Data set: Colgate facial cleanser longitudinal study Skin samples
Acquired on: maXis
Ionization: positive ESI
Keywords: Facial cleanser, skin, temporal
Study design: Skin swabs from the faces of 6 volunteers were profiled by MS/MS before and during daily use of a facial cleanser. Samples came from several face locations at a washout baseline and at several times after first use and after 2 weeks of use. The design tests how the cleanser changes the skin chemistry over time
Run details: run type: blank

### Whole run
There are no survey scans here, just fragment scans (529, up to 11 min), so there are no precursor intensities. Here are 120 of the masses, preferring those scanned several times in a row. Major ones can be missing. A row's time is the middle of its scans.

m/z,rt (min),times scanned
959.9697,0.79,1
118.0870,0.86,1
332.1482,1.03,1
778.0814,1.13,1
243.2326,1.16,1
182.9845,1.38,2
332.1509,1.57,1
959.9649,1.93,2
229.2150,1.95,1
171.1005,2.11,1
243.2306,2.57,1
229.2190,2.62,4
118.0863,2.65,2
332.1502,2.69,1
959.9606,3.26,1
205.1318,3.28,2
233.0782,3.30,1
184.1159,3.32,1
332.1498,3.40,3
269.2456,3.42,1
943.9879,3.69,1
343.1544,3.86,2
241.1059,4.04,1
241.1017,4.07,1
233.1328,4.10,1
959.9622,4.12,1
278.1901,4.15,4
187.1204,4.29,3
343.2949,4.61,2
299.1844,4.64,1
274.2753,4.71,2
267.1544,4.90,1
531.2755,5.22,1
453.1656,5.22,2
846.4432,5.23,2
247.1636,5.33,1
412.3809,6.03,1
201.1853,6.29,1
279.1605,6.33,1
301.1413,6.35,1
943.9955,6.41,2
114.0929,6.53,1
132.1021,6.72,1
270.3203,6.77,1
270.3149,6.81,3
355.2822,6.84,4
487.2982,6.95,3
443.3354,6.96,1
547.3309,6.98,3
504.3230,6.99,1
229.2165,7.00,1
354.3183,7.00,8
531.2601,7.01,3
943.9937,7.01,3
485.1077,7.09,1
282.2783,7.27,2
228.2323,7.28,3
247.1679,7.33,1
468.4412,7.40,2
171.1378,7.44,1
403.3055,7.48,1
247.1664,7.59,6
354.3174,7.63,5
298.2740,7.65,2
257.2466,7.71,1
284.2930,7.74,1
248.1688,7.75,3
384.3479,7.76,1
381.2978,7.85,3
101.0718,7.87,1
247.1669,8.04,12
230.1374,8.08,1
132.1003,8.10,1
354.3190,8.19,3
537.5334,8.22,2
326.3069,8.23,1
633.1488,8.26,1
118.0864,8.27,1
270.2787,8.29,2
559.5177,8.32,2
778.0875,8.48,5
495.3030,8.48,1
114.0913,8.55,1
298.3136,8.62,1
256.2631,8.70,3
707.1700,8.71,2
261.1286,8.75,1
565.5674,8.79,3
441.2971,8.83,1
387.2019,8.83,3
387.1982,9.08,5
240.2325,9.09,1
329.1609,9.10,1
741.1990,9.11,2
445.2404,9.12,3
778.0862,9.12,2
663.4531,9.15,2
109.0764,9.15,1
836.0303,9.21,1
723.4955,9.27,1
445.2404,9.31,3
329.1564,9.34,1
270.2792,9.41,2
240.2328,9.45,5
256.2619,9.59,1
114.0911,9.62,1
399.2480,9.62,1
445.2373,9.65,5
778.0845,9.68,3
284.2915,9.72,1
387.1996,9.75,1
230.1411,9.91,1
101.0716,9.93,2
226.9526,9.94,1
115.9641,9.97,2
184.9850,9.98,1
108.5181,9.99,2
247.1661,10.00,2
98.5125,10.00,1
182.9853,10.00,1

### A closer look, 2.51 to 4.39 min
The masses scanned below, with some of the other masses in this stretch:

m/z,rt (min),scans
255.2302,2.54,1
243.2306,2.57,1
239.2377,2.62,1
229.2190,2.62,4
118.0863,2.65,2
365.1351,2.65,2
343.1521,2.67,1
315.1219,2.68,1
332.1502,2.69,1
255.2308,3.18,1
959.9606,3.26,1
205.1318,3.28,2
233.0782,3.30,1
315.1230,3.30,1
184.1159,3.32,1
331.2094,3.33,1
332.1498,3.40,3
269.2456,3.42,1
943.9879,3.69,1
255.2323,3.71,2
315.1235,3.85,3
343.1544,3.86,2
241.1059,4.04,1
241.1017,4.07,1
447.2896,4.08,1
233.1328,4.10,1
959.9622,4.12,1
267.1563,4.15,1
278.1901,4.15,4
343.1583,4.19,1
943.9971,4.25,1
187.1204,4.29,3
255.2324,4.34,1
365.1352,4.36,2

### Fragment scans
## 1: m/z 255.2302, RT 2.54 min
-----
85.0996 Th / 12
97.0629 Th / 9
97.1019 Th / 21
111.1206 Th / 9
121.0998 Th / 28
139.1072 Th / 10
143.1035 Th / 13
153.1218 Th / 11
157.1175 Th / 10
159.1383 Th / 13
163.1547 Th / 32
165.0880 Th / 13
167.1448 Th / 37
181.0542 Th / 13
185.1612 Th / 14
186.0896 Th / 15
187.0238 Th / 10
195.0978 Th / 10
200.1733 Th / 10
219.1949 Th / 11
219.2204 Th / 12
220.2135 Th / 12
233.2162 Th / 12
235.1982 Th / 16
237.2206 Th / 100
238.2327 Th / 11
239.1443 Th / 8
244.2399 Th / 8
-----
Tentatively the lipid FA 16:1 (C16H30O2, [M+H]+). Much of the strong signal is not assigned to this ion.

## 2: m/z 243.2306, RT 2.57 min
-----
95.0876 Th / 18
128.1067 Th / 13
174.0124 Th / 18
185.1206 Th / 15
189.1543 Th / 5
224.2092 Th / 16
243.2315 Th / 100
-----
Ion formula probably C15H31O2+. This scan alone may not settle the call.

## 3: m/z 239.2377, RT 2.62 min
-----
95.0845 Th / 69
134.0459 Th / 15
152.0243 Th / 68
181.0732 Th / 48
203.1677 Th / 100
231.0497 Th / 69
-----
Ion formula probably C16H31O+. This scan alone may not settle the call.

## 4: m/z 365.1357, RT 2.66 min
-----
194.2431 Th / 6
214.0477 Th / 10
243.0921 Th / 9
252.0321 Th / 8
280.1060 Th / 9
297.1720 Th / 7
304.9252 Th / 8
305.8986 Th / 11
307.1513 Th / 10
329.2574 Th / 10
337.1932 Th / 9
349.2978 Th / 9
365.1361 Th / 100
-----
Ion formula probably C20H22NaO5+. This ion alone may not settle the call.

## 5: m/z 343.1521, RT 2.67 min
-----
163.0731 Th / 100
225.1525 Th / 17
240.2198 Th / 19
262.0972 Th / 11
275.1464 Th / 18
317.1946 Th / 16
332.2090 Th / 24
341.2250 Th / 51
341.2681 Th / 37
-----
Ion formula probably C20H23O5+. This scan alone may not settle the call. Much of the strong signal is not assigned to this ion.

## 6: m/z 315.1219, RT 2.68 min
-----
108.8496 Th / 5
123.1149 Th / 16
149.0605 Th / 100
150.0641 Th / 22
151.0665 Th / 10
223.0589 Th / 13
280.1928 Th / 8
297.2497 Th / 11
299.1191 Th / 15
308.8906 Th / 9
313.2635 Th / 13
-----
Ion formula probably C18H19O5+.
Ranked candidates for C18H18O5 [M+H]+:
- Diethylene glycol dibenzoate, O=C(OCCOCCOC(=O)c1ccccc1)c1ccccc1, p=0.14
- not listed, p=0.86
Peak assignments:
- m/z 149.0605 C9H9O2+ loss of C9H10O3
- m/z 223.0589 C11H11O5+ loss of C7H8

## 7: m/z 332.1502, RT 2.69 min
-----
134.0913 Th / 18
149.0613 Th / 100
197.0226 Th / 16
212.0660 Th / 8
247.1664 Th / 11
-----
Ion formula probably C18H22NO5+. This scan alone may not settle the call. Much of the strong signal is not assigned to this ion.

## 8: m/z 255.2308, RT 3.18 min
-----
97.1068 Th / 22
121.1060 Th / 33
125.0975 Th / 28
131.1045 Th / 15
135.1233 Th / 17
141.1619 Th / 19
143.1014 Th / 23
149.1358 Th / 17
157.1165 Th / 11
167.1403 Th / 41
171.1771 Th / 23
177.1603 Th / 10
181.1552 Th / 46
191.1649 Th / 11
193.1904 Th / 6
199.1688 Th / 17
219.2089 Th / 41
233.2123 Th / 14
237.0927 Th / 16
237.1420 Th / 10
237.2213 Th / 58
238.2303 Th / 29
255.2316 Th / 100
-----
Ion C16H31O2+, likely [M+H]+ of C16H30O2; structure open. Much of the strong signal is not assigned to this ion.

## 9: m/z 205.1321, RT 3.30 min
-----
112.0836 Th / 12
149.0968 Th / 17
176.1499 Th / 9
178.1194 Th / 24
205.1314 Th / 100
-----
Ion formula probably C10H18N2NaO+. This scan alone may not settle the call.
Peak assignments:
- m/z 149.0968 C10H13O+
- m/z 178.1194 C9H17NNaO+ loss of HCN
- m/z 205.1314 precursor

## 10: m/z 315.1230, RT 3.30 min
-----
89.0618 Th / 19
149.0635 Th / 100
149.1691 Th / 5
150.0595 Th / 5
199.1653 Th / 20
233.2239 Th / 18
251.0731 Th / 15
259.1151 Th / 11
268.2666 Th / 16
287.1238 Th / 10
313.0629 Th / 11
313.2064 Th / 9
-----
Ion formula probably C18H19O5+. This scan alone may not settle the call. Much of the strong signal is not assigned to this ion.

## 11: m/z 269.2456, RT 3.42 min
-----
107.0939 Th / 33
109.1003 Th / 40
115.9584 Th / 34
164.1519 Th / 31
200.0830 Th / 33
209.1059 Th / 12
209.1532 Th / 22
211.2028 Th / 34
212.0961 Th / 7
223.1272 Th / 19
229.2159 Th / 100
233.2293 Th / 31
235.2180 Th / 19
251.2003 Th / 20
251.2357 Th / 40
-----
Ion C17H33O2+, likely [M+H]+ of C17H32O2; structure open. Much of the strong signal is not assigned to this ion.

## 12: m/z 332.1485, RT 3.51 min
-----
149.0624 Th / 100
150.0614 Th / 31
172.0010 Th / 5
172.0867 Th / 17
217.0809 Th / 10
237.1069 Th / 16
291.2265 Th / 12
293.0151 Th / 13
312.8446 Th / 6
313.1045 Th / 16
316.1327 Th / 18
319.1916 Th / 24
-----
Ion formula probably C18H22NO5+. Much of the strong signal is not assigned to this ion.

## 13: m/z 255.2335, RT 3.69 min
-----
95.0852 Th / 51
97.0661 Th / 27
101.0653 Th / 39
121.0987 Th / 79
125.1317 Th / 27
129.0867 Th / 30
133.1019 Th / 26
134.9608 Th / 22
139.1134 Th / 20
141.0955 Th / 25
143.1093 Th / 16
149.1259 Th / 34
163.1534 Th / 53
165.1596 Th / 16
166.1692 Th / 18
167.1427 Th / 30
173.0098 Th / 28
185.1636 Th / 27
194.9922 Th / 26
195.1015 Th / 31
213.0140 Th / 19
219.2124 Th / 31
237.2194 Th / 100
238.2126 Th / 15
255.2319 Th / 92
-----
Ion formula probably C16H31O2+. This scan alone may not settle the call.

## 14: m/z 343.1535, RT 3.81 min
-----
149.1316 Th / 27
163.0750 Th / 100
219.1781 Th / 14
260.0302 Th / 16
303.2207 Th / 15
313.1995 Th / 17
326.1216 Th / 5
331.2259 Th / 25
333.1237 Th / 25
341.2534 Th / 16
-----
Ion formula probably C20H23O5+.

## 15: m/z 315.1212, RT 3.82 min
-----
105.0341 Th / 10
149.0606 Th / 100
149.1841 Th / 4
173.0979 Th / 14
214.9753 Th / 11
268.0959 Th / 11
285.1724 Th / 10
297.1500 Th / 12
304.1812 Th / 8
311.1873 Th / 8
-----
[M+H]+ of C18H18O5, probably Diethylene glycol dibenzoate, O=C(OCCOCCOC(=O)c1ccccc1)c1ccccc1.
Ranked candidates for C18H18O5 [M+H]+:
- Diethylene glycol dibenzoate, O=C(OCCOCCOC(=O)c1ccccc1)c1ccccc1, p=0.73
- not listed, p=0.27
Peak assignments:
- m/z 105.0341 C7H5O+ benzoyl
- m/z 149.0606 C9H9O2+ (piece *CCOC(=O)c1ccccc1)

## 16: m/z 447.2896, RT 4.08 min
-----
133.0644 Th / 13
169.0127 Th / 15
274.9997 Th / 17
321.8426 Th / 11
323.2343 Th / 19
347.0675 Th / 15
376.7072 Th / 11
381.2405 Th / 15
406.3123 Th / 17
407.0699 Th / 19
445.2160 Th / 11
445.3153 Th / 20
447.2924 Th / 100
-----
Ion formula probably C21H44NaO8+. This ion alone may not settle the call. Much of the strong signal is not assigned to this ion.

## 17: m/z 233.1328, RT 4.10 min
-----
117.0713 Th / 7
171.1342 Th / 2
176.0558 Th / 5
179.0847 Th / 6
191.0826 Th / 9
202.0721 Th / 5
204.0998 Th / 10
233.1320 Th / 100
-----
The ion is C18H17+. This scan alone may not settle the call.

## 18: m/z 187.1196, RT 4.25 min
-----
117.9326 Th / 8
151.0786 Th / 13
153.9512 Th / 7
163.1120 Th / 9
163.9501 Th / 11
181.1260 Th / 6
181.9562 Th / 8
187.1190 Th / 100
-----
The ion is C10H16N2Na+. This ion alone may not settle the call.

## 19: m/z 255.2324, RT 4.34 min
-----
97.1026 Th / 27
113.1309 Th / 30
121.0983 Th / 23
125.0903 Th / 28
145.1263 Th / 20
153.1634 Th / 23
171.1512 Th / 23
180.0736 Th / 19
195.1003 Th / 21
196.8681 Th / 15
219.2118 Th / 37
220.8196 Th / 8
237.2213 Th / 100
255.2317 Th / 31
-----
Ion C16H31O2+, likely [M+H]+ of C16H30O2; structure open.

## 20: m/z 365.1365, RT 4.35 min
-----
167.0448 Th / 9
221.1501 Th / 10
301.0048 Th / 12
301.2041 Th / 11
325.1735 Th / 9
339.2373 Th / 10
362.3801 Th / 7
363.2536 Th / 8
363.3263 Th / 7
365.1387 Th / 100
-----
Ion formula probably C20H22NaO5+. This ion alone may not settle the call.

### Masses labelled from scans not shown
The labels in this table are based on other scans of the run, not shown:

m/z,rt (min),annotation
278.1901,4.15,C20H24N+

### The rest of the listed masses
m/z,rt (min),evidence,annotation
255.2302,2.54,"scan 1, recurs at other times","tentatively FA 16:1, C16H30O2 [M+H]+ (the spectrum may be mixed) (perhaps background, or a peak's tail)"
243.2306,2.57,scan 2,tentatively C15H31O2+
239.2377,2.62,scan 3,tentatively C16H31O+
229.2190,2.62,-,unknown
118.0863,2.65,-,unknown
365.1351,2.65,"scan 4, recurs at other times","tentatively C20H22NaO5+ (perhaps background, or a peak's tail)"
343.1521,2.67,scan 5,tentatively C20H23O5+ (the spectrum may be mixed)
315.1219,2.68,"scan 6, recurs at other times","tentatively C18H19O5+ (perhaps background, or a peak's tail)"
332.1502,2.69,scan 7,tentatively C18H22NO5+ (the spectrum may be mixed)
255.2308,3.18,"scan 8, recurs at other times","probably C16H30O2 [M+H]+ (the spectrum may be mixed) (perhaps background, or a peak's tail)"
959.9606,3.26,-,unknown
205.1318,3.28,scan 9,tentatively C10H18N2NaO+
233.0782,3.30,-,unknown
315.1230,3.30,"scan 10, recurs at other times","tentatively C18H19O5+ (the spectrum may be mixed) (perhaps background, or a peak's tail)"
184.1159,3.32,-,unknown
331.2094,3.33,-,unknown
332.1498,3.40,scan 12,tentatively C18H22NO5+ (the spectrum may be mixed)
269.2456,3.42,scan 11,probably C17H32O2 [M+H]+ (the spectrum may be mixed)
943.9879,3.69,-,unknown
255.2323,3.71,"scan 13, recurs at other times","tentatively C16H31O2+ (perhaps background, or a peak's tail)"
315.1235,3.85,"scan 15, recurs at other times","likely Diethylene glycol dibenzoate, C18H18O5 [M+H]+, usually a lab contaminant (perhaps background, or a peak's tail)"
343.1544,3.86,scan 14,tentatively C20H23O5+
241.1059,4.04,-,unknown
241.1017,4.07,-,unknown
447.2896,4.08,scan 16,tentatively C21H44NaO8+ (the spectrum may be mixed)
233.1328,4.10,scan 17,probably C18H17+
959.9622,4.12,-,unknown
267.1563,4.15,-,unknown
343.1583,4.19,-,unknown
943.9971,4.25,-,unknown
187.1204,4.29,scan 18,probably C10H16N2Na+
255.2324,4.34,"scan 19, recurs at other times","probably C16H30O2 [M+H]+ (perhaps background, or a peak's tail)"
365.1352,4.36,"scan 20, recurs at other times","tentatively C20H22NaO5+ (perhaps background, or a peak's tail)"